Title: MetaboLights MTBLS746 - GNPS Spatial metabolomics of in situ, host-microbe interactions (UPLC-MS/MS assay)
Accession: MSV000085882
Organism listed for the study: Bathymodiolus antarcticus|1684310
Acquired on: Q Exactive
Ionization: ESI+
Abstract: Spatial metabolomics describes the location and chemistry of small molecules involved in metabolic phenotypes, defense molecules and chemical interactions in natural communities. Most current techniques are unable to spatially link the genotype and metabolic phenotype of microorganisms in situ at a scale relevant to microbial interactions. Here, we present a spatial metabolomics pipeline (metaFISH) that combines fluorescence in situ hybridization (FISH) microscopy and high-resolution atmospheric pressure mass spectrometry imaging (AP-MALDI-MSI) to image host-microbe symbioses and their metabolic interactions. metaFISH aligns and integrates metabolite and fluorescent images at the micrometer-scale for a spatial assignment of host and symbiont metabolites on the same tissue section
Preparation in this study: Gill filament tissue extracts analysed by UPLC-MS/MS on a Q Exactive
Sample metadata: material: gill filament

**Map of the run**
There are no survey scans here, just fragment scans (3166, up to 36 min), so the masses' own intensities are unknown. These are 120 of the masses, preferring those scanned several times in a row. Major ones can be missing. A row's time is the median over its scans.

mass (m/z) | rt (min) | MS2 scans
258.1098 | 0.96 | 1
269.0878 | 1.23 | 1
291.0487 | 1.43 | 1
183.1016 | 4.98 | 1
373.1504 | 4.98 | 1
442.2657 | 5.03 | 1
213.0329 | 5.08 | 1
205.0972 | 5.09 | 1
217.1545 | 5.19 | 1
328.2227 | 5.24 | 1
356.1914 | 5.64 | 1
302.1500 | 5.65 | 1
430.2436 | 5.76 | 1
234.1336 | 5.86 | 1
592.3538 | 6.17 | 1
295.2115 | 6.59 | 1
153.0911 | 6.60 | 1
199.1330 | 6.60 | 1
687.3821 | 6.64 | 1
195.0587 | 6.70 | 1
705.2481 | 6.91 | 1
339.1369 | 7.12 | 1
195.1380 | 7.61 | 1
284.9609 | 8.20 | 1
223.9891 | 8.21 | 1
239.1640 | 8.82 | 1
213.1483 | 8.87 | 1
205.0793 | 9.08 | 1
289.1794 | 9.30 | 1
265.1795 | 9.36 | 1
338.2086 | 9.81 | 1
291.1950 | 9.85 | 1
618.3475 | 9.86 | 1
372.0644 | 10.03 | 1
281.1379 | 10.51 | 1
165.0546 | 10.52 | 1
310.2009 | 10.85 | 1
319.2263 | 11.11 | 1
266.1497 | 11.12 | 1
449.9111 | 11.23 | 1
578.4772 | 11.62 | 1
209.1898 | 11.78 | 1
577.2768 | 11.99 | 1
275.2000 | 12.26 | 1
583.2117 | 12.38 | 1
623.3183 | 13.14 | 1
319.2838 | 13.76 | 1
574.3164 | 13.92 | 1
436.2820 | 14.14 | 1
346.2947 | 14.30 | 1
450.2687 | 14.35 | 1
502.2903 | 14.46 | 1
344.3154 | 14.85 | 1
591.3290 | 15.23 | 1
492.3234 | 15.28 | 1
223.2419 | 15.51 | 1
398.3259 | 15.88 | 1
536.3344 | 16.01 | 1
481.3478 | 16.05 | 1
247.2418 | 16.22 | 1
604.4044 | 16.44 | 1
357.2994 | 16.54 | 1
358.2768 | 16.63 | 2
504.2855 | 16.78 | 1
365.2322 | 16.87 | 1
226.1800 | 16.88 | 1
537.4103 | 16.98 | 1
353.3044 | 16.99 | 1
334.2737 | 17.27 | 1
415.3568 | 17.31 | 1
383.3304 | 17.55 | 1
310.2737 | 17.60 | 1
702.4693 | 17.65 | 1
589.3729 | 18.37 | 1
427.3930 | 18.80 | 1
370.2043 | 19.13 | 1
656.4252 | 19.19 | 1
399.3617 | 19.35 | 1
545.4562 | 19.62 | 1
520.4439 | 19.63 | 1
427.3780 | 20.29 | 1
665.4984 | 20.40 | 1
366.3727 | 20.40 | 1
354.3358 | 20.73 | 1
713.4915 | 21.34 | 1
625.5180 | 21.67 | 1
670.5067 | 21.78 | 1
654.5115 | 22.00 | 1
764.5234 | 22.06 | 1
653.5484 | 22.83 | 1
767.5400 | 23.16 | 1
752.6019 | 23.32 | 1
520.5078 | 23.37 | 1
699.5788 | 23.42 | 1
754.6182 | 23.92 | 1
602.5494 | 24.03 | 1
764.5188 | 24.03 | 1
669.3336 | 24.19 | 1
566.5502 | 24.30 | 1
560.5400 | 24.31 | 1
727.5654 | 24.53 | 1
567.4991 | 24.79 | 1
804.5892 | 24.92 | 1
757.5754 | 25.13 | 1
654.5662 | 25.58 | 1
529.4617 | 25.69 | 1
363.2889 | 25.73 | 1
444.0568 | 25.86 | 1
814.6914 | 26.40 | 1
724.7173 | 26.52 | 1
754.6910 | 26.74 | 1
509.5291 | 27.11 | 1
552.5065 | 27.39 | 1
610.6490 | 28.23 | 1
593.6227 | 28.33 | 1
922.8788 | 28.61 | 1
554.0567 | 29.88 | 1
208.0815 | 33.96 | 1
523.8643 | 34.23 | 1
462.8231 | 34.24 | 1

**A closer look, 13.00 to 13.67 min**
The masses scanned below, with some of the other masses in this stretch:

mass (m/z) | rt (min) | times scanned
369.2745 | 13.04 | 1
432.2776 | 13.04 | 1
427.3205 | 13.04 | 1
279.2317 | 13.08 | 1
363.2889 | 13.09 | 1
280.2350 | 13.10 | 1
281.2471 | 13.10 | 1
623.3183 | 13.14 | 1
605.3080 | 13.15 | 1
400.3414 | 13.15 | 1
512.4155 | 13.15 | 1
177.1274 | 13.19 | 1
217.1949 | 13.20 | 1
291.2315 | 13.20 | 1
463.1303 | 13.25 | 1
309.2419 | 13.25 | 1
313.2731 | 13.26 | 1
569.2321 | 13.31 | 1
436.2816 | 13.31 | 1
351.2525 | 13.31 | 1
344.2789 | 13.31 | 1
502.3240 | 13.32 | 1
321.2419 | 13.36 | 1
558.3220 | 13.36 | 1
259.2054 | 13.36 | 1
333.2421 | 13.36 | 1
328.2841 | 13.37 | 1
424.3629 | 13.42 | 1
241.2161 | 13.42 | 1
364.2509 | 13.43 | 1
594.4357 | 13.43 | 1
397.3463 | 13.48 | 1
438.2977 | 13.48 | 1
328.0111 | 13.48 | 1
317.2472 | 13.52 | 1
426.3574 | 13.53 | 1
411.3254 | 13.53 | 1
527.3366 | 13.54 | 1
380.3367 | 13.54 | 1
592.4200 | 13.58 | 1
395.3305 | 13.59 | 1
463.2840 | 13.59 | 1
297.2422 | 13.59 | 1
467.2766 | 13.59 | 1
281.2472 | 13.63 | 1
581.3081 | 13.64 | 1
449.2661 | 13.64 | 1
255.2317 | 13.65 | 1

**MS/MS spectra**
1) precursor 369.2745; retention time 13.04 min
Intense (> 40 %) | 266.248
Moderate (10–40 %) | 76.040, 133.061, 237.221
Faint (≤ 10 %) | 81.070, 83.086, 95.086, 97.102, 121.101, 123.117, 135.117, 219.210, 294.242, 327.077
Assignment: C20H37N2O4+; most likely C20H36N2O4 as [M+H]+. No structure assigned. Likely class: Carboxylic acids and derivatives.
Fragment ions:
m/z 76.040 C2H6NO2+
m/z 81.070 C6H9+
m/z 95.086 C7H11+
m/z 97.102 C7H13+
m/z 121.101 C9H13+
m/z 133.061 C4H9N2O3+
m/z 135.117 C10H15+
m/z 219.210 C16H27+
m/z 237.221 C16H29O+
m/z 266.248 C17H32NO+

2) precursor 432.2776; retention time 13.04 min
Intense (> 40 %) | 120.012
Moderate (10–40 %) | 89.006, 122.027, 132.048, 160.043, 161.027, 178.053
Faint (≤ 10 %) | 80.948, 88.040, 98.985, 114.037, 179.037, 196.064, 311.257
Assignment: Tentative formulas, best first: C22H42NO5S+, score 0.88. The first would be C22H41NO5S as [M+H]+. Under C22H42NO5S+: assigned product ions: 196.064 C6H14NO4S+, 179.037 C6H11O4S+, 178.053 C6H12NO3S+, 161.027 C6H9O3S+, 160.043 C6H10NO2S+, 132.048 C5H10NOS+, 122.027 C3H8NO2S+, 120.012 C3H6NO2S+, 89.006 C3H5OS+.

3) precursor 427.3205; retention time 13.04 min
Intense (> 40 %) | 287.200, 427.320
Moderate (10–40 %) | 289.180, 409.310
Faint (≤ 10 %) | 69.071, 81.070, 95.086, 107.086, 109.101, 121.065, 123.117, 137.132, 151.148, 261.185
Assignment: C28H43O3+; most likely C28H42O3 as [M+H]+. No structure assigned.
Chance of each structure for C28H42O3 [M+H]+:
CC1(C)CCCC2(C)C1CCC1(C)C3CCC4(C)CCC(C(=O)O)CC4C3=CC(=O)C12: 0.11
CC12CCC(C=O)CC1C1=CC(=O)C3C(C)(CCC4C(C)(C)C(O)CCC43C)C1CC2: 0.08
other: 0.81
Fragment ions:
m/z 69.071 C5H9+
m/z 81.070 C6H9+
m/z 95.086 C7H11+
m/z 107.086 C8H11+
m/z 109.101 C8H13+
m/z 121.065 C8H9O+
m/z 123.117 C9H15+
m/z 137.132 C10H17+
m/z 151.148 C11H19+
m/z 261.185 C17H25O2+
m/z 287.200 C19H27O2+
m/z 289.180 C18H25O3+
m/z 409.310 C28H41O2+ (H2O lost)
m/z 427.320 C28H43O3+ (precursor)

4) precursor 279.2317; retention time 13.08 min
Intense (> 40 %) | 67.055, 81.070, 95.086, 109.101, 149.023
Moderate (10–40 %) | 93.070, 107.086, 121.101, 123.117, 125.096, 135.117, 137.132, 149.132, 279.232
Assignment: Composition C18H31O2+; not identified further. Likely class: Fatty Acyls.
Fragment ions:
m/z 67.055 C5H7+
m/z 81.070 C6H9+
m/z 93.070 C7H9+
m/z 95.086 C7H11+
m/z 107.086 C8H11+
m/z 109.101 C8H13+
m/z 121.101 C9H13+
m/z 123.117 C9H15+
m/z 125.096 C8H13O+
m/z 135.117 C10H15+
m/z 137.132 C10H17+
m/z 149.132 C11H17+
m/z 279.232 C18H31O2+ (precursor)

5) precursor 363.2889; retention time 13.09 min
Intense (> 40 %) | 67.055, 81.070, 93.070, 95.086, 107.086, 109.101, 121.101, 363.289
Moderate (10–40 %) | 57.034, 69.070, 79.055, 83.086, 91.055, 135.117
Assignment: Composition C23H39O3+; not identified further.
Fragment ions:
m/z 57.034 C3H5O+
m/z 67.055 C5H7+
m/z 69.070 C5H9+
m/z 79.055 C6H7+
m/z 81.070 C6H9+
m/z 83.086 C6H11+
m/z 91.055 C7H7+
m/z 93.070 C7H9+
m/z 95.086 C7H11+
m/z 107.086 C8H11+
m/z 109.101 C8H13+
m/z 121.101 C9H13+
m/z 135.117 C10H15+
m/z 363.289 C23H39O3+ (precursor)

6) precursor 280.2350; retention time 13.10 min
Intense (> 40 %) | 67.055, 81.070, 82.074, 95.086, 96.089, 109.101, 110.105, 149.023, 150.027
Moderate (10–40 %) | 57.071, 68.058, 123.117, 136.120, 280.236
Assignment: Composition C18H31O2+; not identified further. What was isolated is the M+1 isotope of that ion.

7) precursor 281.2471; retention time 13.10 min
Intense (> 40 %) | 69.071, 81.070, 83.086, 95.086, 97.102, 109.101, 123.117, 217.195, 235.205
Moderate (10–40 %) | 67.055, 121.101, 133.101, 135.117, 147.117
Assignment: Composition C18H33O2+; not identified further.
Fragment ions:
m/z 67.055 C5H7+
m/z 69.071 C5H9+
m/z 81.070 C6H9+
m/z 83.086 C6H11+
m/z 95.086 C7H11+
m/z 97.102 C7H13+
m/z 109.101 C8H13+
m/z 121.101 C9H13+
m/z 123.117 C9H15+
m/z 133.101 C10H13+
m/z 135.117 C10H15+
m/z 147.117 C11H15+
m/z 217.195 C16H25+
m/z 235.205 C16H27O+ (C2H6O lost)

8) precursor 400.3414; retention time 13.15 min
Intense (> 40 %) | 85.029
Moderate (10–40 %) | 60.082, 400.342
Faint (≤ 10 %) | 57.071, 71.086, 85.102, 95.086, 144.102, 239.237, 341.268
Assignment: Composition C23H46NO4+; not identified further. Likely class: Fatty Acyls.
Fragment ions:
m/z 60.082 C3H10N+
m/z 85.029 C4H5O2+
m/z 400.342 C23H46NO4+ (precursor)

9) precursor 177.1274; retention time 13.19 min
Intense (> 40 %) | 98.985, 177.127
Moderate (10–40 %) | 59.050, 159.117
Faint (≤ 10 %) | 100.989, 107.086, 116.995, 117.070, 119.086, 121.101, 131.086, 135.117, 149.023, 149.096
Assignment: Composition C12H17O+; not identified further.

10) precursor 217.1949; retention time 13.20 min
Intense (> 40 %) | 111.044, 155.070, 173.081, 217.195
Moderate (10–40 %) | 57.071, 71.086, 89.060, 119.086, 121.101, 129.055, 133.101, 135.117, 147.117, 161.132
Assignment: Tentative composition C16H25+.

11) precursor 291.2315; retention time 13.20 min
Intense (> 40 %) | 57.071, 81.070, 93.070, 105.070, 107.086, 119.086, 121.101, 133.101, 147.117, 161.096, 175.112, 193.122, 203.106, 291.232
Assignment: Composition C19H31O2+; not identified further.
Fragment ions:
m/z 57.071 C4H9+
m/z 81.070 C6H9+
m/z 93.070 C7H9+
m/z 105.070 C8H9+
m/z 107.086 C8H11+
m/z 119.086 C9H11+
m/z 121.101 C9H13+
m/z 133.101 C10H13+
m/z 147.117 C11H15+
m/z 161.096 C11H13O+
m/z 175.112 C12H15O+
m/z 193.122 C12H17O2+ (C7H14 lost)
m/z 291.232 C19H31O2+ (precursor)

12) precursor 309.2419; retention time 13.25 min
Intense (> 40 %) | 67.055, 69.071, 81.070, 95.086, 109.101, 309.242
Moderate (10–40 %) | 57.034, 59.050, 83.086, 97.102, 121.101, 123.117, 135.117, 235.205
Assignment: Composition C19H33O3+; not identified further. Possibly formed in the source.
Fragment ions:
m/z 57.034 C3H5O+
m/z 59.050 C3H7O+
m/z 67.055 C5H7+
m/z 69.071 C5H9+
m/z 81.070 C6H9+
m/z 83.086 C6H11+
m/z 95.086 C7H11+
m/z 97.102 C7H13+
m/z 109.101 C8H13+
m/z 121.101 C9H13+
m/z 123.117 C9H15+
m/z 135.117 C10H15+
m/z 235.205 C16H27O+ (C3H6O2 lost)
m/z 309.242 C19H33O3+ (precursor)

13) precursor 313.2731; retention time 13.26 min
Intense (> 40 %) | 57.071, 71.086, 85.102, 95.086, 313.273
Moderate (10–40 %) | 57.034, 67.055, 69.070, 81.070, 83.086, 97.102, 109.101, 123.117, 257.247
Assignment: Lipid MG 16:0 (C19H38O4, [M+H-H2O]+); chains and positions are not fixed.
Fragment ions:
m/z 57.034 C3H5O+
m/z 57.071 C4H9+
m/z 67.055 C5H7+
m/z 69.070 C5H9+
m/z 71.086 C5H11+
m/z 81.070 C6H9+
m/z 83.086 C6H11+
m/z 85.102 C6H13+
m/z 95.086 C7H11+
m/z 97.102 C7H13+
m/z 109.101 C8H13+
m/z 123.117 C9H15+
m/z 257.247 C16H33O2+ (C3H4O lost)
m/z 313.273 C19H37O3+ (precursor)

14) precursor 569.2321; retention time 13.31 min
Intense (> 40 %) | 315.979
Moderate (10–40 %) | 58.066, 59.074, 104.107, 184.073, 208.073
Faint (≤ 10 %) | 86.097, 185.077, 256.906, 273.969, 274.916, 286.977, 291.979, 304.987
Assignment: Low-mass fragments fit 104.107 C5H14NO+, 86.097 C5H12N+. Often a marker: 104.107 (choline); isomers are possible.

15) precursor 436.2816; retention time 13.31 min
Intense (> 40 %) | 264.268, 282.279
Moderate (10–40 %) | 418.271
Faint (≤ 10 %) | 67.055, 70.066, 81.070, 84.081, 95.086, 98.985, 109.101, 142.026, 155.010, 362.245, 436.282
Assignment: Tentatively the lipid LPE O-16:2 (C21H42NO6P, [M+H]+).
Fragment ions:
m/z 155.010 C3H8O5P+
m/z 264.268 C18H34N+
m/z 282.279 C18H36NO+
m/z 418.271 C21H41NO5P+ (H2O lost)
m/z 436.282 C21H43NO6P+ (precursor)

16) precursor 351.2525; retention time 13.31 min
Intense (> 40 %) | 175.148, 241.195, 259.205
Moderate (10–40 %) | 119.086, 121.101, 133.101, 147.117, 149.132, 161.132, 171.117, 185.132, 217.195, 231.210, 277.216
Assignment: Likely the lipid MG 18:4 (C21H34O4, [M+H]+).
Fragment ions:
m/z 119.086 C9H11+
m/z 121.101 C9H13+
m/z 133.101 C10H13+
m/z 147.117 C11H15+
m/z 149.132 C11H17+
m/z 161.132 C12H17+
m/z 171.117 C13H15+
m/z 175.148 C13H19+
m/z 185.132 C14H17+
m/z 217.195 C16H25+
m/z 231.210 C17H27+
m/z 241.195 C18H25+
m/z 259.205 C18H27O+ (C3H8O3 lost)

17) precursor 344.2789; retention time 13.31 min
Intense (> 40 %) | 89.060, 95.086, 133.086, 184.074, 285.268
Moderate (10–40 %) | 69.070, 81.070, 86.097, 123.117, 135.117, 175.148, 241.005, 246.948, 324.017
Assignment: Low-mass fragments fit 135.117 C10H15+, 133.086 C6H13O3+, 123.117 C9H15+, 95.086 C7H11+, 89.060 C4H9O2+, 86.097 C5H12N+, 81.070 C6H9+, 69.070 C5H9+. Often a marker: 133.086 (polyethylene glycol unit), 89.060 (polyethylene glycol unit); isomers are possible. Tentative formulas, best first: C19H38NO4+, score 0.44.

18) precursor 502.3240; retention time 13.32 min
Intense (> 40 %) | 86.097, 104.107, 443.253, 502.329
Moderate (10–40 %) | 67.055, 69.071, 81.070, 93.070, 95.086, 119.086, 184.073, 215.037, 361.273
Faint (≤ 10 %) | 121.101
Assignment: C24H50NNaO6P+; most likely C24H50NO6P as [M+Na]+. No structure assigned. Likely class: Glycerophospholipids.
Fragment ions:
m/z 67.055 C5H7+
m/z 69.071 C5H9+
m/z 81.070 C6H9+
m/z 86.097 C5H12N+
m/z 93.070 C7H9+
m/z 95.086 C7H11+
m/z 104.107 C5H14NO+
m/z 119.086 C9H11+
m/z 121.101 C9H13+
m/z 443.253 C21H41NaO6P+ (C3H9N lost)
m/z 502.329 C24H50NNaO6P+ (precursor)

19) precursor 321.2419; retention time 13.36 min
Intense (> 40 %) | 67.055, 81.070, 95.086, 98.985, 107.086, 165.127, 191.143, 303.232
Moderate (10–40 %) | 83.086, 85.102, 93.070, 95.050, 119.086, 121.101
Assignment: Composition C20H33O3+; not identified further.
Fragment ions:
m/z 67.055 C5H7+
m/z 81.070 C6H9+
m/z 83.086 C6H11+
m/z 85.102 C6H13+
m/z 93.070 C7H9+
m/z 95.050 C6H7O+
m/z 95.086 C7H11+
m/z 107.086 C8H11+
m/z 119.086 C9H11+
m/z 121.101 C9H13+
m/z 165.127 C11H17O+
m/z 191.143 C13H19O+
m/z 303.232 C20H31O2+ (H2O lost)

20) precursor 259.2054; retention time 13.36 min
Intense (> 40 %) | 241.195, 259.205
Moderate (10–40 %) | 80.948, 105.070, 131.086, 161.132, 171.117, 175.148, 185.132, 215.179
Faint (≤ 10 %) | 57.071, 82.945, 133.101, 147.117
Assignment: Composition C18H27O+; not identified further. Likely class: Fatty Acyls.
Fragment ions:
m/z 57.071 C4H9+
m/z 105.070 C8H9+
m/z 131.086 C10H11+
m/z 133.101 C10H13+
m/z 147.117 C11H15+
m/z 161.132 C12H17+ (C6H10O lost)
m/z 171.117 C13H15+ (C5H12O lost)
m/z 175.148 C13H19+ (C5H8O lost)
m/z 185.132 C14H17+ (C4H10O lost)
m/z 215.179 C16H23+ (C2H4O lost)
m/z 241.195 C18H25+ (H2O lost)
m/z 259.205 C18H27O+ (precursor)

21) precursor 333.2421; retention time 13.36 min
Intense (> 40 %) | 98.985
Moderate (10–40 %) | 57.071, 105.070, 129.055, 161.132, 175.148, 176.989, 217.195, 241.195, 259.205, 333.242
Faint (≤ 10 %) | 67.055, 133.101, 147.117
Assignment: Comes out with scan 16, and the two masses fit one molecule, C21H34O4, as [M+H]+ there and [M+H-H2O]+ here. That would make the ion C21H33O3+.
Fragment ions:
m/z 57.071 C4H9+
m/z 67.055 C5H7+
m/z 105.070 C8H9+
m/z 129.055 C6H9O3+
m/z 133.101 C10H13+
m/z 147.117 C11H15+
m/z 161.132 C12H17+
m/z 175.148 C13H19+
m/z 217.195 C16H25+
m/z 241.195 C18H25+ (C3H8O3 lost)
m/z 259.205 C18H27O+ (C3H6O2 lost)
m/z 333.242 C21H33O3+ (precursor)

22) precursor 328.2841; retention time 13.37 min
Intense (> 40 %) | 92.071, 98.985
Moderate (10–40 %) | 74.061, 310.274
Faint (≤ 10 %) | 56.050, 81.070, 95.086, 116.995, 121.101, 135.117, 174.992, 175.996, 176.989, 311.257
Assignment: Composition C19H38NO3+; not identified further.

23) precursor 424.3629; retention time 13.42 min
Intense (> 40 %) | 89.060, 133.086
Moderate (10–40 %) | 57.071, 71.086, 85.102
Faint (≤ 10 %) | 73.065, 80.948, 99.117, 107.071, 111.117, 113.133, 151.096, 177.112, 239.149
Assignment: Laureth-5, CCCCCCCCCCCCOCCOCCOCCOCCOCCO or a close isomer (C22H46O6, [M+NH4]+). Likely class: Organooxygen compounds.
Chance of each structure for C22H46O6 [M+NH4]+:
Laureth-5, CCCCCCCCCCCCOCCOCCOCCOCCOCCO: 0.43
CCCCCC(C)CCCCCOCCOCCOCCOCCOCCO: 0.07
CCCCCCCCC(C)CCOCCOCCOCCOCCOCCO: 0.06
CCCCCCC(C)CCCCOCCOCCOCCOCCOCCO: 0.03
other: 0.41
Fragment ions:
m/z 57.071 C4H9+
m/z 71.086 C5H11+
m/z 73.065 C4H9O+
m/z 85.102 C6H13+
m/z 99.117 C7H15+

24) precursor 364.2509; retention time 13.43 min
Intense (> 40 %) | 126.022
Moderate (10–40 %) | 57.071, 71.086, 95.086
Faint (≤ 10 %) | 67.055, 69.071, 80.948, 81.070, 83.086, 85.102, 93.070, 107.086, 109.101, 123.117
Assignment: Neutral formula C18H37NO4S ([M+H]+); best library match Tau-C16:0, SMILES CCCCCCCCCCCCCCCC(=O)NCCS(=O)(=O)O. Chain, branch and double-bond positions are not determined. (Lipids and lipid-like molecules / Fatty Acyls).
Fragment ions:
m/z 57.071 C4H9+
m/z 67.055 C5H7+
m/z 69.071 C5H9+
m/z 71.086 C5H11+
m/z 81.070 C6H9+
m/z 83.086 C6H11+
m/z 85.102 C6H13+
m/z 93.070 C7H9+
m/z 95.086 C7H11+
m/z 107.086 C8H11+
m/z 109.101 C8H13+
m/z 123.117 C9H15+
m/z 126.022 C2H8NO3S+

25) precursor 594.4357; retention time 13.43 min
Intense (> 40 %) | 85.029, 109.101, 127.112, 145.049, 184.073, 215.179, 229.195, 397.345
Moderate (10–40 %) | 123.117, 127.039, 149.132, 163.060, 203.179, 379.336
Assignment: Low-mass fragments fit 149.132 C11H17+, 127.112 C8H15O+, 127.039 C6H7O3+, 123.117 C9H15+, 109.101 C8H13+, 85.029 C4H5O2+.

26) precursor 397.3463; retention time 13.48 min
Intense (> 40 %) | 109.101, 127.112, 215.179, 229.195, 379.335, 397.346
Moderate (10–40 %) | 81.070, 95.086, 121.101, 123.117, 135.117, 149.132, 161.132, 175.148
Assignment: Composition C28H45O+; not identified further.
Fragment ions:
m/z 81.070 C6H9+
m/z 95.086 C7H11+
m/z 109.101 C8H13+
m/z 121.101 C9H13+
m/z 123.117 C9H15+
m/z 127.112 C8H15O+
m/z 135.117 C10H15+
m/z 149.132 C11H17+
m/z 161.132 C12H17+
m/z 175.148 C13H19+
m/z 215.179 C16H23+
m/z 229.195 C17H25+
m/z 397.346 C28H45O+ (precursor)

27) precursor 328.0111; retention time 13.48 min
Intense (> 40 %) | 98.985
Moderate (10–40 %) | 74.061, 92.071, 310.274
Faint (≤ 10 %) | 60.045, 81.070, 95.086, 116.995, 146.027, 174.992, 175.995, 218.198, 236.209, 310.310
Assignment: Low-mass fragments fit 92.071 C3H10NO2+, 74.061 C3H8NO+.

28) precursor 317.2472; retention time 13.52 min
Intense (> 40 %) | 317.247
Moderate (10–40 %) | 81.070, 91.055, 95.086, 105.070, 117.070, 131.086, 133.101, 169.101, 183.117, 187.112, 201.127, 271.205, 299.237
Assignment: Composition C21H33O2+; not identified further.
Fragment ions:
m/z 81.070 C6H9+
m/z 91.055 C7H7+
m/z 95.086 C7H11+
m/z 105.070 C8H9+
m/z 117.070 C9H9+
m/z 131.086 C10H11+
m/z 133.101 C10H13+
m/z 169.101 C13H13+
m/z 187.112 C13H15O+
m/z 201.127 C14H17O+
m/z 317.247 C21H33O2+ (precursor)

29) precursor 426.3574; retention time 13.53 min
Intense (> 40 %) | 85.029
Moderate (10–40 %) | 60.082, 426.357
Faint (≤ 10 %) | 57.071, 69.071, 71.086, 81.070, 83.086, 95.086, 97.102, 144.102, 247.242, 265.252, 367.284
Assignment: Composition C25H48NO4+; not identified further.
Fragment ions:
m/z 60.082 C3H10N+
m/z 85.029 C4H5O2+
m/z 426.357 C25H48NO4+ (precursor)

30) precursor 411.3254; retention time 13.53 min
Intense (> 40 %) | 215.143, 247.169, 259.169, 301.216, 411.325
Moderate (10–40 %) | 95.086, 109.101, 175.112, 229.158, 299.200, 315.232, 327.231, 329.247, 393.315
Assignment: Composition C28H43O2+; not identified further.
Fragment ions:
m/z 95.086 C7H11+
m/z 109.101 C8H13+
m/z 175.112 C12H15O+
m/z 215.143 C15H19O+
m/z 229.158 C16H21O+
m/z 247.169 C16H23O2+
m/z 259.169 C17H23O2+
m/z 299.200 C20H27O2+
m/z 315.232 C21H31O2+ (C7H12 lost)
m/z 329.247 C22H33O2+ (C6H10 lost)
m/z 393.315 C28H41O+ (H2O lost)
m/z 411.325 C28H43O2+ (precursor)

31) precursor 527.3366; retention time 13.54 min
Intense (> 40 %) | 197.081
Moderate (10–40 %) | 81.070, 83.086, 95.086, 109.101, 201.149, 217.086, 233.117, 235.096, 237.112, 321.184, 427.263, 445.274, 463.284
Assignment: Tentative composition C32H47O6+.
Fragment ions:
m/z 81.070 C6H9+
m/z 83.086 C6H11+
m/z 95.086 C7H11+
m/z 109.101 C8H13+
m/z 197.081 C10H13O4+
m/z 201.149 C11H21O3+
m/z 217.086 C13H13O3+
m/z 233.117 C14H17O3+
m/z 235.096 C13H15O4+
m/z 237.112 C13H17O4+
m/z 427.263 C30H35O2+
m/z 445.274 C30H37O3+
m/z 463.284 C30H39O4+

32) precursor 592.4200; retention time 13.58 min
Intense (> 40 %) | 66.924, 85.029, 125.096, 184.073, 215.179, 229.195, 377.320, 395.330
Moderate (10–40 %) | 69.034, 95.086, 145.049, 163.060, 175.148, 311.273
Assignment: Low-mass fragments fit 125.096 C8H13O+, 95.086 C7H11+, 85.029 C4H5O2+, 69.034 C4H5O+.

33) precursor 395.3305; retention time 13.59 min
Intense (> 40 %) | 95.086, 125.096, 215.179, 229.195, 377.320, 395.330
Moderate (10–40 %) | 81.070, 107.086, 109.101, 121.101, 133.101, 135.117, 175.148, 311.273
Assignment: Composition C28H43O+; not identified further.
Fragment ions:
m/z 81.070 C6H9+
m/z 95.086 C7H11+
m/z 107.086 C8H11+
m/z 109.101 C8H13+
m/z 121.101 C9H13+
m/z 125.096 C8H13O+
m/z 133.101 C10H13+
m/z 135.117 C10H15+
m/z 175.148 C13H19+
m/z 215.179 C16H23+
m/z 229.195 C17H25+
m/z 395.330 C28H43O+ (precursor)

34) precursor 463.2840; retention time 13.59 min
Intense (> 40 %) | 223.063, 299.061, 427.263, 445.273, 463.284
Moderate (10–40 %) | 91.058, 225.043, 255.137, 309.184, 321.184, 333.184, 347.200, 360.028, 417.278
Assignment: Tentative composition C30H39O4+.

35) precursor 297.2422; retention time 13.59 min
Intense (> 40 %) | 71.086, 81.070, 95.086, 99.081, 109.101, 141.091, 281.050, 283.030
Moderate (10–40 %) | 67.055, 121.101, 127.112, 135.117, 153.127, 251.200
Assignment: Composition C18H33O3+; not identified further. Likely class: Fatty Acyls.
Fragment ions:
m/z 67.055 C5H7+
m/z 71.086 C5H11+
m/z 81.070 C6H9+
m/z 95.086 C7H11+
m/z 99.081 C6H11O+
m/z 109.101 C8H13+
m/z 121.101 C9H13+
m/z 127.112 C8H15O+
m/z 135.117 C10H15+
m/z 141.091 C8H13O2+
m/z 153.127 C10H17O+
m/z 251.200 C16H27O2+ (C2H6O lost)

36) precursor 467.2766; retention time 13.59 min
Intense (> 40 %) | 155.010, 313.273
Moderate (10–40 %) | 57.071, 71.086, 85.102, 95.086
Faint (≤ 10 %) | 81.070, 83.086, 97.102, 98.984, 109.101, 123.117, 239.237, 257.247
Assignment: Tentative composition C22H44O8P+.
Fragment ions:
m/z 57.071 C4H9+
m/z 71.086 C5H11+
m/z 81.070 C6H9+
m/z 83.086 C6H11+
m/z 85.102 C6H13+
m/z 95.086 C7H11+
m/z 97.102 C7H13+
m/z 98.984 H4O4P+
m/z 109.101 C8H13+
m/z 123.117 C9H15+
m/z 155.010 C3H8O5P+
m/z 239.237 C16H31O+
m/z 257.247 C16H33O2+

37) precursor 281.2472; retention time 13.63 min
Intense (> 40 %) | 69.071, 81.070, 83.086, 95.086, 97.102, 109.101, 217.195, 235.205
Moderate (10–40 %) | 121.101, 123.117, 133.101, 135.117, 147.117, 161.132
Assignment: Composition C18H33O2+; not identified further. Likely class: Fatty Acyls.
Fragment ions:
m/z 69.071 C5H9+
m/z 81.070 C6H9+
m/z 83.086 C6H11+
m/z 95.086 C7H11+
m/z 97.102 C7H13+
m/z 109.101 C8H13+
m/z 121.101 C9H13+
m/z 123.117 C9H15+
m/z 133.101 C10H13+
m/z 135.117 C10H15+
m/z 147.117 C11H15+
m/z 217.195 C16H25+
m/z 235.205 C16H27O+ (C2H6O lost)

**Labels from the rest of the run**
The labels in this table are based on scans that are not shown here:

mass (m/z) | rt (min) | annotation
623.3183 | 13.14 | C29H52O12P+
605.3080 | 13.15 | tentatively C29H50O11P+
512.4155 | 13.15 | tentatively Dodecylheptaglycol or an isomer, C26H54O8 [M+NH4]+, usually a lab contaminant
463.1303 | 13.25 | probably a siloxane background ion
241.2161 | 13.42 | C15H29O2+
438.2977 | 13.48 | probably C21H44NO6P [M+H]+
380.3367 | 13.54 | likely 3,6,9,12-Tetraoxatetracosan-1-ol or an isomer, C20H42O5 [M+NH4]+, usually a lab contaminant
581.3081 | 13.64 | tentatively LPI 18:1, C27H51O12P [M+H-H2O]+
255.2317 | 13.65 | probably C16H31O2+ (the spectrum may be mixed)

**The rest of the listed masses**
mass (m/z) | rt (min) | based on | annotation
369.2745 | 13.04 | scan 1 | probably C20H36N2O4 [M+H]+
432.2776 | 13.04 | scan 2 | unassigned
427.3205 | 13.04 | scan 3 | probably C28H42O3 [M+H]+
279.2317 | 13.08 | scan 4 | C18H31O2+
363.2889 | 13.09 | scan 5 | C23H39O3+
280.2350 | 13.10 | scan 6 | perhaps an isotope peak of C18H31O2+
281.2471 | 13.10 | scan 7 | C18H33O2+
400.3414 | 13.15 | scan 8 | C23H46NO4+
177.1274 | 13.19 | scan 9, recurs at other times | probably C12H17O+ (perhaps background, or a peak's tail)
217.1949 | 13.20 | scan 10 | tentatively C16H25+
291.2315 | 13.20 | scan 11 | C19H31O2+
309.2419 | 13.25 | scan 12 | C19H33O3+
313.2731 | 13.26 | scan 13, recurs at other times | MG 16:0, C19H38O4 [M+H-H2O]+ (perhaps background, or a peak's tail)
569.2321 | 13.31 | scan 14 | unassigned
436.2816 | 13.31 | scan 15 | tentatively LPE O-16:2, C21H42NO6P [M+H]+
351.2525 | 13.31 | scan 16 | likely MG 18:4, C21H34O4 [M+H]+
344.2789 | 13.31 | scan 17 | unassigned
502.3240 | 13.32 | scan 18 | probably C24H50NO6P [M+Na]+
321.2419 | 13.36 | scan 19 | C20H33O3+
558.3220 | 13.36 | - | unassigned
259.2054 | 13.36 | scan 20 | C18H27O+
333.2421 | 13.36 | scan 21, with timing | probably [M+H-H2O]+ of the molecule that gives 351.2525 (likely MG 18:4)
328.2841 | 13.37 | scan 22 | probably C19H38NO3+
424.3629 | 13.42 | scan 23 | Laureth-5 or an isomer, C22H46O6 [M+NH4]+, usually a lab contaminant
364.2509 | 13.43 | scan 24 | putatively Tau-C16:0 or an isomer, C18H37NO4S [M+H]+
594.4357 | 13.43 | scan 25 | unassigned
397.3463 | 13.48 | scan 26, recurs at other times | C28H45O+ (perhaps background, or a peak's tail)
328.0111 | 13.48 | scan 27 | unassigned
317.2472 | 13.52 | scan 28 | C21H33O2+
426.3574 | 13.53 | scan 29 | C25H48NO4+
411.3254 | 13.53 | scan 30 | C28H43O2+
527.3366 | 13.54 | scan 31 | tentatively C32H47O6+
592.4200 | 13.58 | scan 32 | unassigned
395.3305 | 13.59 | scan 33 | C28H43O+
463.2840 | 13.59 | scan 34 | tentatively C30H39O4+
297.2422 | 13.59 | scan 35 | C18H33O3+
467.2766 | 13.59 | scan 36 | tentatively C22H44O8P+
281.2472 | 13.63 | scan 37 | C18H33O2+
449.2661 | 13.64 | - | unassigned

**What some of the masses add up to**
- At 13.31 min, 2 masses probably come from one molecule, likely MG 18:4 (C21H34O4): 351.2525 [M+H]+ and 333.2421 [M+H-H2O]+.